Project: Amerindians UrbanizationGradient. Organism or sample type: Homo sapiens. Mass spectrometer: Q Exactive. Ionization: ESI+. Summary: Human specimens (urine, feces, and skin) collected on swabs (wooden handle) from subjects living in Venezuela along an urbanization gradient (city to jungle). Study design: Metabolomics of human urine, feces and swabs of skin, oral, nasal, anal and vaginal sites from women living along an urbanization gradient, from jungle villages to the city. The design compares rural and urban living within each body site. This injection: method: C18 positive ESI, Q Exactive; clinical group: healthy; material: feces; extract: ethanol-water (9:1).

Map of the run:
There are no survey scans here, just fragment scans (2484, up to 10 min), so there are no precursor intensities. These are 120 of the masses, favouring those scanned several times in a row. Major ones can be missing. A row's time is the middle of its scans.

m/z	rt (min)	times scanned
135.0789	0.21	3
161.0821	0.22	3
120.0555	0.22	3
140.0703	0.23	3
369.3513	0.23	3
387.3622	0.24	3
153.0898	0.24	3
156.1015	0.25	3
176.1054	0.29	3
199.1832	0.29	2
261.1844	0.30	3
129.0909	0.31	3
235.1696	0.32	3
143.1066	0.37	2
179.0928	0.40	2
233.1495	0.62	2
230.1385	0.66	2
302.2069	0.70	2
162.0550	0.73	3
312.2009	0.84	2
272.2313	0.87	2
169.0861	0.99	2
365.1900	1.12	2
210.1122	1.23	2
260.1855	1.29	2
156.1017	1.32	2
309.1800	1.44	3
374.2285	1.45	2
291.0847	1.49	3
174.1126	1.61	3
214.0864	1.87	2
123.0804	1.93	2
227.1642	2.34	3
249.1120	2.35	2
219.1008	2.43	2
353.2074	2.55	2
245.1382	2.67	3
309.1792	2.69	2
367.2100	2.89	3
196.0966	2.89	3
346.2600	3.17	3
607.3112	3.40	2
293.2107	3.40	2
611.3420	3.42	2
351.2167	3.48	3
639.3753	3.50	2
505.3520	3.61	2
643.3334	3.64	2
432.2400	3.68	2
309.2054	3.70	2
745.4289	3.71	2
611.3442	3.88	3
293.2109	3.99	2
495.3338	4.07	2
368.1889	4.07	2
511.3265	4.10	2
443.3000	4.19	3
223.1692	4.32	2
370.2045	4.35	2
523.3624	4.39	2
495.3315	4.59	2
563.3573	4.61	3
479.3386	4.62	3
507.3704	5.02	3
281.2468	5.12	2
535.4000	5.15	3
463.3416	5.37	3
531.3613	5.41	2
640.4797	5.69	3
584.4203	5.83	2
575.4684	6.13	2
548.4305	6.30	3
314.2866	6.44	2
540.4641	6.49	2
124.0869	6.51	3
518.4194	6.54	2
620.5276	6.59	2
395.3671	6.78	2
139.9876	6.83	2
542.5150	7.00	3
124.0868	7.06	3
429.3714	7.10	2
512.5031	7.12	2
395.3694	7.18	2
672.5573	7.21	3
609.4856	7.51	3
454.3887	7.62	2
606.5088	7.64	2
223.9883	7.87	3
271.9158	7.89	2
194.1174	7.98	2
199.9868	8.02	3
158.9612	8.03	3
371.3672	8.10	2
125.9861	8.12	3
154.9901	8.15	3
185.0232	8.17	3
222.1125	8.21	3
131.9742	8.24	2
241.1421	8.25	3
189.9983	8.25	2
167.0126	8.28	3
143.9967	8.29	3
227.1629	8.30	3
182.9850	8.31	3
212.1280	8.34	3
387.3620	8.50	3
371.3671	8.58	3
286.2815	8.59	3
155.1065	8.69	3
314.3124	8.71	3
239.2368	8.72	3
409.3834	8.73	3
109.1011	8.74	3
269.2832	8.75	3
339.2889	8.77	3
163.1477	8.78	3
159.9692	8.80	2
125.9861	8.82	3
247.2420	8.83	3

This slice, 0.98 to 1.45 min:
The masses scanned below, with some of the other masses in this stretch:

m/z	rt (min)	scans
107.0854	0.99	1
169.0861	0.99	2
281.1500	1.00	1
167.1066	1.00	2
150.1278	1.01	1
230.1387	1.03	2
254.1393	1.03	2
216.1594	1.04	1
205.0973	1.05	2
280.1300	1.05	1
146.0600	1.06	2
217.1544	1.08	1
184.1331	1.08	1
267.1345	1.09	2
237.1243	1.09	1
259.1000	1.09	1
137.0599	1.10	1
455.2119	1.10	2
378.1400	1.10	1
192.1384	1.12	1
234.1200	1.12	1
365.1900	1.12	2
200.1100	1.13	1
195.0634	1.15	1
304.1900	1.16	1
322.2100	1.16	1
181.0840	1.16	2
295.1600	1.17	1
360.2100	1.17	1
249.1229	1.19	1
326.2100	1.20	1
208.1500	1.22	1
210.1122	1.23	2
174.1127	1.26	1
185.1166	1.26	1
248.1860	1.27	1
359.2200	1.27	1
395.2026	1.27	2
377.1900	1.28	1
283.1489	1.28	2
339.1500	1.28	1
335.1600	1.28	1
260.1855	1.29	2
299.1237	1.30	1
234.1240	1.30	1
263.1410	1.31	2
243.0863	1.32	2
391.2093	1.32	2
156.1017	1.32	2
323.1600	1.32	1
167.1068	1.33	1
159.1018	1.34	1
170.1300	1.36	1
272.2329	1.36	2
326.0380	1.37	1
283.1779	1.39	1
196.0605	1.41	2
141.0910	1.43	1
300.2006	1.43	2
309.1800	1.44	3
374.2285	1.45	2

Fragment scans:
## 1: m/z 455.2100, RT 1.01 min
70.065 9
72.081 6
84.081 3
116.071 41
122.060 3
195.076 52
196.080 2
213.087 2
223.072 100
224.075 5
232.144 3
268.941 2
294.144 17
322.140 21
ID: By mass alone: 116.071 C5H10NO2+, 72.081 C4H10N+, 70.065 C4H8N+. No confident formula. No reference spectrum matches.

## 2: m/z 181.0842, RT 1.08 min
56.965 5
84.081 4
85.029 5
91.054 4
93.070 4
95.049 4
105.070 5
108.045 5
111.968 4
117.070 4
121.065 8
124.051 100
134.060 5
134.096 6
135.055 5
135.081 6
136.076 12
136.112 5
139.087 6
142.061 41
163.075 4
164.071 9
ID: Best ion formula, uncertain: C10H13O3+. A better scan would help confirm this.
Peak assignments:
85.029 = C4H5O2+ (loss of C6H8O)
93.070 = C7H9+ (loss of C3H4O3)
95.049 = C6H7O+ (loss of C4H6O2)
105.070 = C8H9+ (loss of C2H4O3)
121.065 = C8H9O+ (loss of C2H4O2)
124.051 = C7H8O2+•
135.081 = C9H11O+ (loss of CH2O2)

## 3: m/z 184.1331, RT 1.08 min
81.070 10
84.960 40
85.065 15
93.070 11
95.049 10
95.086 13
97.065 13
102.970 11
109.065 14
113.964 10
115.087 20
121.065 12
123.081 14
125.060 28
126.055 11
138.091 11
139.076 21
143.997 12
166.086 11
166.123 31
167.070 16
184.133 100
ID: C10H18NO2+; most likely C10H17NO2 as [M+H]+. No structure assigned.
Peak assignments:
81.070 = C6H9+
85.065 = C5H9O+ (loss of C5H9NO)
93.070 = C7H9+ (loss of C3H9NO2)
95.049 = C6H7O+ (loss of C4H11NO)
95.086 = C7H11+ (loss of C3H7NO2)
97.065 = C6H9O+ (loss of C4H9NO)
109.065 = C7H9O+ (loss of C3H9NO)
121.065 = C8H9O+
123.081 = C8H11O+ (loss of C2H7NO)
125.060 = C7H9O2+ (loss of C3H9N)
126.055 = C6H8NO2+ (loss of C4H10)
138.091 = C8H12NO+ (loss of C2H6O)
139.076 = C8H11O2+ (loss of C2H7N)
166.123 = C10H16NO+ (loss of H2O)
184.133 = C10H18NO2+ (precursor)

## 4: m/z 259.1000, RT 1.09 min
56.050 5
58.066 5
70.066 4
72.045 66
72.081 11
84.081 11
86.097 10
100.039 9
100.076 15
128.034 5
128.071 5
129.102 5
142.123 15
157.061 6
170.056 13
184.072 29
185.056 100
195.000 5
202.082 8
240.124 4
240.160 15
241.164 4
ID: By mass alone: 100.039 C4H6NO2+, 72.045 C3H6NO+, 58.066 C3H8N+. No confident formula. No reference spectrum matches.

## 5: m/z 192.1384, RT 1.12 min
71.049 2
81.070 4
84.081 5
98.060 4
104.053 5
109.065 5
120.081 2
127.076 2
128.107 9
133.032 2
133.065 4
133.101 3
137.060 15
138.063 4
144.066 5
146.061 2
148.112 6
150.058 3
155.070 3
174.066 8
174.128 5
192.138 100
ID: C12H18NO+; most likely C12H17NO as [M+H]+. No structure assigned.
Peak assignments:
71.049 = C4H7O+
81.070 = C6H9+
84.081 = C5H10N+
98.060 = C5H8NO+ (loss of C7H10)
109.065 = C7H9O+ (loss of C5H9N)
120.081 = C8H10N+ (loss of C4H8O)
128.107 = C7H14NO+ (loss of C5H4)
133.065 = C9H9O+ (loss of C3H9N)
148.112 = C10H14N+ (loss of C2H4O)
174.128 = C12H16N+ (loss of H2O)
192.138 = C12H18NO+ (precursor)

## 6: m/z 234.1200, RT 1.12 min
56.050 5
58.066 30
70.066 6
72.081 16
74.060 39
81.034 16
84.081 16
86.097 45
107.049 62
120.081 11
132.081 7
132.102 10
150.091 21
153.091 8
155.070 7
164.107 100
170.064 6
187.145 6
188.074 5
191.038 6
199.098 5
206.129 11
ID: By mass alone: 120.081 C8H10N+, 86.097 C5H12N+, 84.081 C5H10N+, 74.060 C3H8NO+, 72.081 C4H10N+, 70.066 C4H8N+, 58.066 C3H8N+. Possible markers: 86.097 (leucine or isoleucine immonium), 84.081 (lysine or pipecolate immonium). No confident formula. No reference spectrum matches.

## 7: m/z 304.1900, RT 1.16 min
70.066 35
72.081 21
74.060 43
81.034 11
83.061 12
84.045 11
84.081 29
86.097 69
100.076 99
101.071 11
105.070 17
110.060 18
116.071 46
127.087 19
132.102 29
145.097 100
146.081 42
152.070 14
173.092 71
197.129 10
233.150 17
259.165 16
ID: By mass alone: 146.081 C6H12NO3+, 116.071 C5H10NO2+, 105.070 C8H9+, 101.071 C4H9N2O+, 86.097 C5H12N+, 84.081 C5H10N+, 84.045 C4H6NO+, 83.061 C4H7N2+, 74.060 C3H8NO+, 72.081 C4H10N+, 70.066 C4H8N+. Possible markers: 86.097 (leucine or isoleucine immonium), 84.081 (lysine or pipecolate immonium), 70.066 (proline immonium). No confident formula. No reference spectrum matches.

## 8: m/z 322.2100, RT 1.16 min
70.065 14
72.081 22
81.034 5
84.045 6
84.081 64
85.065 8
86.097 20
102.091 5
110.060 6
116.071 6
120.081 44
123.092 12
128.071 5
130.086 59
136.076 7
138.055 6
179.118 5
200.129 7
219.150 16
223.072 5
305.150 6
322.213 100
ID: Best ion formula, uncertain: C17H28N3O3+.
Peak assignments:
70.065 = C4H8N+
72.081 = C4H10N+
81.034 = C5H5O+
84.045 = C4H6NO+
84.081 = C5H10N+
85.065 = C5H9O+
86.097 = C5H12N+
102.091 = C5H12NO+
110.060 = C6H8NO+
116.071 = C5H10NO2+
120.081 = C8H10N+
123.092 = C7H11N2+
128.071 = C6H10NO2+
130.086 = C6H12NO2+
136.076 = C8H10NO+
138.055 = C7H8NO2+
179.118 = C10H15N2O+
200.129 = C10H18NO3+
219.150 = C13H19N2O+
322.213 = C17H28N3O3+ (precursor)

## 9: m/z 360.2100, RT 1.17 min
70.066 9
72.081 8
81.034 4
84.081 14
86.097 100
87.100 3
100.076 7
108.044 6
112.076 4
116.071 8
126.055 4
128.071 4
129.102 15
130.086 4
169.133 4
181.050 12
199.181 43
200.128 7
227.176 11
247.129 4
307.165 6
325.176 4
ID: C16H30N3O6+; most likely C16H29N3O6 as [M+H]+. No structure assigned.
Possible structures for C16H29N3O6 [M+H]+ (probability):
Ile-Ile-Asp, CCC(C)C(N)C(=O)NC(C(=O)NC(CC(=O)O)C(=O)O)C(C)CC: 0.11
Ile-Leu-Asp, CCC(C)C(N)C(=O)NC(CC(C)C)C(=O)NC(CC(=O)O)C(=O)O: 0.09
Leu-Ile-Asp, CCC(C)C(NC(=O)C(N)CC(C)C)C(=O)NC(CC(=O)O)C(=O)O: 0.08
Leu-Leu-Asp, CC(C)CC(N)C(=O)NC(CC(C)C)C(=O)NC(CC(=O)O)C(=O)O: 0.06
something else: 0.66
Peak assignments:
70.066 = C4H8N+
72.081 = C4H10N+
81.034 = C5H5O+
84.081 = C5H10N+
86.097 = C5H12N+
100.076 = C5H10NO+
108.044 = C6H6NO+
112.076 = C6H10NO+
116.071 = C5H10NO2+
126.055 = C6H8NO2+
129.102 = C6H13N2O+
130.086 = C6H12NO2+
181.050 = C9H9O4+
199.181 = C11H23N2O+
200.128 = C10H18NO3+
227.176 = C12H23N2O2+
247.129 = C10H19N2O5+
307.165 = C16H23N2O4+ (loss of 2 H2O + NH3)

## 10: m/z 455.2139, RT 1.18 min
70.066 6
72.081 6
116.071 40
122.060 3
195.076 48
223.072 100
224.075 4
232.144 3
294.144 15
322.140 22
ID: By mass alone: 116.071 C5H10NO2+, 72.081 C4H10N+, 70.066 C4H8N+. Formula candidates: C20H31N4O8+ 0.21. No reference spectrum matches.

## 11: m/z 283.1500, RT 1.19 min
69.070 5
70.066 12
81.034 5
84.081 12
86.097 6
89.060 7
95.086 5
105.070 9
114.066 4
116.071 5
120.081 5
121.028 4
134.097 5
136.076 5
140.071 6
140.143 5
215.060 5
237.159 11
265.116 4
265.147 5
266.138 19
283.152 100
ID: By mass alone: 116.071 C5H10NO2+, 105.070 C8H9+, 95.086 C7H11+, 89.060 C4H9O2+, 86.097 C5H12N+, 84.081 C5H10N+, 70.066 C4H8N+, 69.070 C5H9+. Possible markers: 89.060 (polyethylene glycol unit), 86.097 (leucine or isoleucine immonium), 84.081 (lysine or pipecolate immonium). No confident formula. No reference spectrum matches.

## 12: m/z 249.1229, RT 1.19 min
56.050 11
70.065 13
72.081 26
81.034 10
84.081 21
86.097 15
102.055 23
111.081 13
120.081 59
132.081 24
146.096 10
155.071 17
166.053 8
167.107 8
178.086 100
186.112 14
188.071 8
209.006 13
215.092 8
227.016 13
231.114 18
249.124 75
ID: C13H17N2O3+; most likely C13H16N2O3 as [M+H]+. No structure assigned.
Peak assignments:
56.050 = C3H6N+
70.065 = C4H8N+
72.081 = C4H10N+
81.034 = C5H5O+
84.081 = C5H10N+
86.097 = C5H12N+
102.055 = C4H8NO2+
111.081 = C7H11O+
120.081 = C8H10N+
132.081 = C9H10N+
146.096 = C10H12N+
155.071 = C8H11O3+ (loss of C5H6N2)
167.107 = C10H15O2+ (loss of C3H2N2O)
178.086 = C10H12NO2+ (loss of C3H5NO)
188.071 = C11H10NO2+ (loss of C2H7NO)
231.114 = C13H15N2O2+ (loss of H2O)
249.124 = C13H17N2O3+ (precursor)

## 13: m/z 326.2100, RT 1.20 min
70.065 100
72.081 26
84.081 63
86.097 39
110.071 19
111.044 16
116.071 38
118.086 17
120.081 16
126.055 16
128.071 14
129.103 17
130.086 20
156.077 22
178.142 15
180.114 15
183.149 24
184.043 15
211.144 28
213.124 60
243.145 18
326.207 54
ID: C16H28N3O4+; most likely C16H27N3O4 as [M+H]+. No structure assigned.
Possible structures for C16H27N3O4 [M+H]+ (probability):
Ile-Pro-Pro, CCC(C)C(N)C(=O)N1CCCC1C(=O)N1CCCC1C(=O)O: 0.11
Leu-Pro-Pro, CC(C)CC(N)C(=O)N1CCCC1C(=O)N1CCCC1C(=O)O: 0.09
something else: 0.80
Peak assignments:
70.065 = C4H8N+
72.081 = C4H10N+
84.081 = C5H10N+
86.097 = C5H12N+
110.071 = C5H8N3+
111.044 = C6H7O2+
116.071 = C5H10NO2+
118.086 = C5H12NO2+
120.081 = C8H10N+
126.055 = C6H8NO2+
128.071 = C6H10NO2+
129.103 = C6H13N2O+
130.086 = C6H12NO2+
156.077 = C6H10N3O2+
180.114 = C9H14N3O+
183.149 = C10H19N2O+
211.144 = C11H19N2O2+
213.124 = C10H17N2O3+
326.207 = C16H28N3O4+ (precursor)

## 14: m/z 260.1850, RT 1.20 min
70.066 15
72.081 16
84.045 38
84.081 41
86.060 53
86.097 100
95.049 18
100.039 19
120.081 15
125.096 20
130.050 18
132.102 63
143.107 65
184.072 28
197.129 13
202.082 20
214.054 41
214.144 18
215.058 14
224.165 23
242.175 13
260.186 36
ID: Best ion formula, uncertain: C13H26NO4+.
Peak assignments:
70.066 = C4H8N+
72.081 = C4H10N+
84.045 = C4H6NO+
84.081 = C5H10N+
86.060 = C4H8NO+
86.097 = C5H12N+
95.049 = C6H7O+
100.039 = C4H6NO2+
120.081 = C8H10N+
125.096 = C8H13O+
130.050 = C5H8NO3+
132.102 = C6H14NO2+
143.107 = C8H15O2+
214.144 = C11H20NO3+ (loss of C2H6O)
224.165 = C13H22NO2+ (loss of 2 H2O)
242.175 = C13H24NO3+ (loss of H2O)
260.186 = C13H26NO4+ (precursor)

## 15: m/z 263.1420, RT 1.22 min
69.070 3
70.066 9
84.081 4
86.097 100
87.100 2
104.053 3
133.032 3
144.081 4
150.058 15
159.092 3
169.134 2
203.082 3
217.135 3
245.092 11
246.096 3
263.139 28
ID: [M+H]+ of C11H22N2O3S; probably Leu-met, CSCCC(NC(=O)C(N)CC(C)C)C(=O)O or a near isomer.
Possible structures for C11H22N2O3S [M+H]+ (probability):
Leu-met, CSCCC(NC(=O)C(N)CC(C)C)C(=O)O: 0.39
H-Ile-Met-OH, CCC(C)C(N)C(=O)NC(CCSC)C(=O)O: 0.06
something else: 0.55
Peak assignments:
70.066 = C4H8N+
86.097 = C5H12N+
150.058 = C5H12NO2S+
263.139 = C11H23N2O3S+ (precursor)

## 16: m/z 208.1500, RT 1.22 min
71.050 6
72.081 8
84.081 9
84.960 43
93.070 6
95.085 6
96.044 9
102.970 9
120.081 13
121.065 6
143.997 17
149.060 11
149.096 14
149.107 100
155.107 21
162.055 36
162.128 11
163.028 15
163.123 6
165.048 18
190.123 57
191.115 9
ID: By mass alone: 72.081 C4H10N+. No confident formula. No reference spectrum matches.

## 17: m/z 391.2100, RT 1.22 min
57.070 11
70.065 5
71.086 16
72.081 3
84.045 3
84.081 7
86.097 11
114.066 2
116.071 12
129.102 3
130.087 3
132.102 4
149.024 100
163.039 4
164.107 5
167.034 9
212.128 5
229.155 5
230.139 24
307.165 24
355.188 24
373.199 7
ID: Precursor loses 2 H2O to 355.188. By mass alone: 116.071 C5H10NO2+, 86.097 C5H12N+, 84.081 C5H10N+, 71.086 C5H11+, 57.070 C4H9+. No confident formula. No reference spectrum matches.

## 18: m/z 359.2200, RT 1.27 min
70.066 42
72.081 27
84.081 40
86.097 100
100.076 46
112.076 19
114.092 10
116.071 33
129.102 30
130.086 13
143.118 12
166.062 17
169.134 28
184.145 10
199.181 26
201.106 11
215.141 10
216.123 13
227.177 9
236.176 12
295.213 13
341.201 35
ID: By mass alone: 116.071 C5H10NO2+, 86.097 C5H12N+, 84.081 C5H10N+, 72.081 C4H10N+, 70.066 C4H8N+. Possible markers: 86.097 (leucine or isoleucine immonium), 84.081 (lysine or pipecolate immonium), 70.066 (proline immonium). No confident formula. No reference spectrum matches.

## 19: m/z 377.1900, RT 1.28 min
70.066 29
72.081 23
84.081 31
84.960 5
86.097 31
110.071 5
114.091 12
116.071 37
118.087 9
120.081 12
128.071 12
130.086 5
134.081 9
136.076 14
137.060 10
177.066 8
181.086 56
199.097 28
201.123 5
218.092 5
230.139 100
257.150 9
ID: By mass alone: 134.081 C5H12NO3+, 120.081 C8H10N+, 118.087 C5H12NO2+, 116.071 C5H10NO2+, 86.097 C5H12N+, 84.081 C5H10N+, 72.081 C4H10N+, 70.066 C4H8N+. Possible markers: 86.097 (leucine or isoleucine immonium), 84.081 (lysine or pipecolate immonium), 70.066 (proline immonium). Formula candidates: C16H29N2O8+ 0.10. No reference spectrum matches.

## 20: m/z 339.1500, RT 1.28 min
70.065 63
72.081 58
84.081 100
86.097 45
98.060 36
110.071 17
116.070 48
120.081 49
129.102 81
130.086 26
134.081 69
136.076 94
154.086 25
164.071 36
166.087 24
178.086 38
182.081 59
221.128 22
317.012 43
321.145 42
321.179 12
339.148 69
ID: By mass alone: 134.081 C5H12NO3+, 120.081 C8H10N+, 116.070 C5H10NO2+, 86.097 C5H12N+, 84.081 C5H10N+, 72.081 C4H10N+, 70.065 C4H8N+. Possible markers: 120.081 (phenylalanine immonium), 86.097 (leucine or isoleucine immonium), 84.081 (lysine or pipecolate immonium). No confident formula. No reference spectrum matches.

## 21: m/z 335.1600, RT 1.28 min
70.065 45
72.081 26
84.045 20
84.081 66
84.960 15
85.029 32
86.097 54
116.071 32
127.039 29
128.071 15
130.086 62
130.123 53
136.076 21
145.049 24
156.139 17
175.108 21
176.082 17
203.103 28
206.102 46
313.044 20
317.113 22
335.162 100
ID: Best ion formula, uncertain: C17H23N2O5+.
Peak assignments:
70.065 = C4H8N+
72.081 = C4H10N+
84.045 = C4H6NO+
84.081 = C5H10N+
85.029 = C4H5O2+
86.097 = C5H12N+
116.071 = C5H10NO2+
127.039 = C6H7O3+
128.071 = C6H10NO2+
130.086 = C6H12NO2+
130.123 = C7H16NO+
136.076 = C8H10NO+
145.049 = C6H9O4+
156.139 = C9H18NO+
175.108 = C7H15N2O3+
203.103 = C8H15N2O4+
206.102 = C8H16NO5+
335.162 = C17H23N2O5+ (precursor)

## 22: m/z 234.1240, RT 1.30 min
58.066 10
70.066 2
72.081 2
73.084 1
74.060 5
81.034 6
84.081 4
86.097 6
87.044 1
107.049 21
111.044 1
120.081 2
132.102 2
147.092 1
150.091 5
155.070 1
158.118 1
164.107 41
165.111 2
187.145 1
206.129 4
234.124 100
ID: C12H16N3O2+; most likely C12H15N3O2 as [M+H]+. No structure assigned.
Possible structures for C12H15N3O2 [M+H]+ (probability):
CC1(C)C(=O)NC(=N)N1Cc1cccc(O)c1: 0.05
CN1C(N)=NC(=O)C1(C)Cc1ccc(O)cc1 (in silico): 0.05
CC1(CCc2ccc(O)cc2)NC(=O)NC1=N: 0.03
something else: 0.87
Peak assignments:
58.066 = C3H8N+
72.081 = C4H10N+
74.060 = C3H8NO+
81.034 = C5H5O+
84.081 = C5H10N+
86.097 = C5H12N+
107.049 = C7H7O+
120.081 = C8H10N+
150.091 = C9H12NO+ (loss of C3H4N2O)
164.107 = C10H14NO+ (loss of C2H2N2O)
206.129 = C11H16N3O+ (loss of CO)
234.124 = C12H16N3O2+ (precursor)

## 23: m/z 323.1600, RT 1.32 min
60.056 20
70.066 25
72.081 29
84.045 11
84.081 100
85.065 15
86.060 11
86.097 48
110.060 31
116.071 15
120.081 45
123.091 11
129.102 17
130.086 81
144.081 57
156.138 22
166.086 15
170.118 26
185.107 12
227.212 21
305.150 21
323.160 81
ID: C16H23N2O5+; most likely C16H22N2O5 as [M+H]+. No structure assigned.
Peak assignments:
70.066 = C4H8N+
72.081 = C4H10N+
84.045 = C4H6NO+
84.081 = C5H10N+
85.065 = C5H9O+
86.060 = C4H8NO+
86.097 = C5H12N+
110.060 = C6H8NO+
116.071 = C5H10NO2+
120.081 = C8H10N+
123.091 = C7H11N2+
129.102 = C6H13N2O+
130.086 = C6H12NO2+
144.081 = C10H10N+
156.138 = C9H18NO+
166.086 = C9H12NO2+
170.118 = C9H16NO2+
185.107 = C12H13N2+
305.150 = C16H21N2O4+ (loss of H2O)
323.160 = C16H23N2O5+ (precursor)

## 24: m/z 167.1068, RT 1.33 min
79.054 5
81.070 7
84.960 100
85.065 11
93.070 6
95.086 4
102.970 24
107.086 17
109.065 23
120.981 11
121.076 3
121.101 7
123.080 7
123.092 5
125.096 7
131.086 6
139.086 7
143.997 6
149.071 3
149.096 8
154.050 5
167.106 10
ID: C10H15O2+; most likely C10H14O2 as [M+H]+. No structure assigned. Much of the strong signal is not assigned to this ion.

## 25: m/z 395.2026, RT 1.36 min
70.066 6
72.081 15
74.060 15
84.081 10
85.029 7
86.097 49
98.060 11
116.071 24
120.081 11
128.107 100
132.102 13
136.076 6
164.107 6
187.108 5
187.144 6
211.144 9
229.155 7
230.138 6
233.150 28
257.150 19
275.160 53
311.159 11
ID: Best ion formula, uncertain: C16H31N2O9+.
Peak assignments:
70.066 = C4H8N+
72.081 = C4H10N+
74.060 = C3H8NO+
84.081 = C5H10N+
85.029 = C4H5O2+
86.097 = C5H12N+
98.060 = C5H8NO+
116.071 = C5H10NO2+
120.081 = C8H10N+
128.107 = C7H14NO+
132.102 = C6H14NO2+
136.076 = C8H10NO+
164.107 = C10H14NO+
187.108 = C8H15N2O3+
187.144 = C9H19N2O2+
211.144 = C11H19N2O2+
229.155 = C11H21N2O3+
230.138 = C11H20NO4+
233.150 = C10H21N2O4+
257.150 = C12H21N2O4+
275.160 = C12H23N2O5+
311.159 = C15H23N2O5+

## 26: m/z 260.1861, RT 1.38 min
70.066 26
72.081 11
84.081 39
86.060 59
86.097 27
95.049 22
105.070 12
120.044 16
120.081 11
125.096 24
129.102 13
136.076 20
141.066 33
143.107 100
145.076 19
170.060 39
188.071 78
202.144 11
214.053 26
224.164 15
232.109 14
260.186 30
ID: Best ion formula, uncertain: C13H26NO4+.
Peak assignments:
70.066 = C4H8N+
72.081 = C4H10N+
84.081 = C5H10N+
86.060 = C4H8NO+
86.097 = C5H12N+
95.049 = C6H7O+
105.070 = C8H9+
120.044 = C7H6NO+
120.081 = C8H10N+
125.096 = C8H13O+
136.076 = C8H10NO+
143.107 = C8H15O2+
202.144 = C10H20NO3+ (loss of C3H6O)
224.164 = C13H22NO2+ (loss of 2 H2O)
260.186 = C13H26NO4+ (precursor)

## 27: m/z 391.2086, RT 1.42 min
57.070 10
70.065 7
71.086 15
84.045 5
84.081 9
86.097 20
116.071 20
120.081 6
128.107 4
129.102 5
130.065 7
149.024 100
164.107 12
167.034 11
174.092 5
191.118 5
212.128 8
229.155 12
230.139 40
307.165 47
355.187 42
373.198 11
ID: Best ion formula, uncertain: C17H31N2O8+. This spectrum alone may not be enough to confirm it.
Peak assignments:
57.070 = C4H9+
70.065 = C4H8N+
71.086 = C5H11+
84.045 = C4H6NO+
84.081 = C5H10N+
86.097 = C5H12N+
116.071 = C5H10NO2+
120.081 = C8H10N+
128.107 = C7H14NO+
129.102 = C6H13N2O+
130.065 = C9H8N+
149.024 = C8H5O3+
164.107 = C10H14NO+
167.034 = C8H7O4+
174.092 = C11H12NO+
191.118 = C11H15N2O+
212.128 = C11H18NO3+
229.155 = C11H21N2O3+
230.139 = C11H20NO4+
307.165 = C16H23N2O4+
355.187 = C17H27N2O6+ (loss of 2 H2O)
373.198 = C17H29N2O7+ (loss of H2O)

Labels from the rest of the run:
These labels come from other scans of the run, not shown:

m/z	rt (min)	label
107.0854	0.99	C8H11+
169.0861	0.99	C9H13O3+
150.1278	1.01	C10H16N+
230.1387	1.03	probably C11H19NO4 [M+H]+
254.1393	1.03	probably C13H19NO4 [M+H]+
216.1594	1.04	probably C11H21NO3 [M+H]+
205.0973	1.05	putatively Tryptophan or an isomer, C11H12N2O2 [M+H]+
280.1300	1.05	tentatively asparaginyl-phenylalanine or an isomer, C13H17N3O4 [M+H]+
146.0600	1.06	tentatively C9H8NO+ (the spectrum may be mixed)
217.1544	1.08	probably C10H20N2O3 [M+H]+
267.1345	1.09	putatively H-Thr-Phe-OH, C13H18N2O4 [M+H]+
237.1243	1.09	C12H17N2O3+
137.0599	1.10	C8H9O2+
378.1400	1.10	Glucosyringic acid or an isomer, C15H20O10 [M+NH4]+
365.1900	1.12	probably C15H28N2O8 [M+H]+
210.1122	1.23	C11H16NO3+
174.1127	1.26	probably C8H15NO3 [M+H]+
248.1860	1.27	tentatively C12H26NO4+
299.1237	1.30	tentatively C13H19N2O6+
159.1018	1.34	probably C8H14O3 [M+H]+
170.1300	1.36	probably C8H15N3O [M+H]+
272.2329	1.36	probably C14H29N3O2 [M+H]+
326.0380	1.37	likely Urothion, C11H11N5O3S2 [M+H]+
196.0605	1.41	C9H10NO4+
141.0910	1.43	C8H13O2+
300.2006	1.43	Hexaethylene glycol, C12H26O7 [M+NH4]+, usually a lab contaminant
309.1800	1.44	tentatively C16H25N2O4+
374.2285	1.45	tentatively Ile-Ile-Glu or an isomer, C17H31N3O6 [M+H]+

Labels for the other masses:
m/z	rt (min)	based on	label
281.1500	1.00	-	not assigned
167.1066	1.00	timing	probably [M+H-NH3]+ of the molecule that gives 184.1331 (C10H17NO2)
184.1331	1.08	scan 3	probably C10H17NO2 [M+H]+
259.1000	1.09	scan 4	not assigned
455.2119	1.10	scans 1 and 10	not assigned
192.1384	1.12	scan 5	probably C12H17NO [M+H]+
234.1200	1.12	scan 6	not assigned
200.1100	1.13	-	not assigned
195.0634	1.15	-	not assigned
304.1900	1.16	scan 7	not assigned
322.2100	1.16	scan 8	tentatively C17H28N3O3+
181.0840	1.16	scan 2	tentatively C10H13O3+
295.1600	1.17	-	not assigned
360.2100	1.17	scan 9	probably C16H29N3O6 [M+H]+
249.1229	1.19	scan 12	probably C13H16N2O3 [M+H]+
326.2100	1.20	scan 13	probably C16H27N3O4 [M+H]+
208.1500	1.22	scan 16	not assigned
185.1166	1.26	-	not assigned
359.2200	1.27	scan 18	not assigned
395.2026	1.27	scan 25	tentatively C16H31N2O9+
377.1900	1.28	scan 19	not assigned
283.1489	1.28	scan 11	not assigned
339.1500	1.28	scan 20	not assigned
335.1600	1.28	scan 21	tentatively C17H23N2O5+
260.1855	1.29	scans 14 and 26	tentatively C13H26NO4+
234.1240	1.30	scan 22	probably C12H15N3O2 [M+H]+
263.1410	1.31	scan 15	likely Leu-met or an isomer, C11H22N2O3S [M+H]+
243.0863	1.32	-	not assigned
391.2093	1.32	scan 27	tentatively C17H31N2O8+
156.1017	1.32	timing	probably [M+H-H2O]+ of the molecule that gives 174.1127 (C8H15NO3)
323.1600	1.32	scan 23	probably C16H22N2O5 [M+H]+
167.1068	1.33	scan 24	probably C10H14O2 [M+H]+ (the spectrum may be mixed)
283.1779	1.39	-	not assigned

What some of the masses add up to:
- At 1.08 min, 2 masses probably come from one molecule, C10H17NO2: 184.1331 [M+H]+ and 167.1066 [M+H-NH3]+.
- At 1.26 min, 2 masses probably come from one molecule, C8H15NO3: 174.1127 [M+H]+ and 156.1017 [M+H-H2O]+.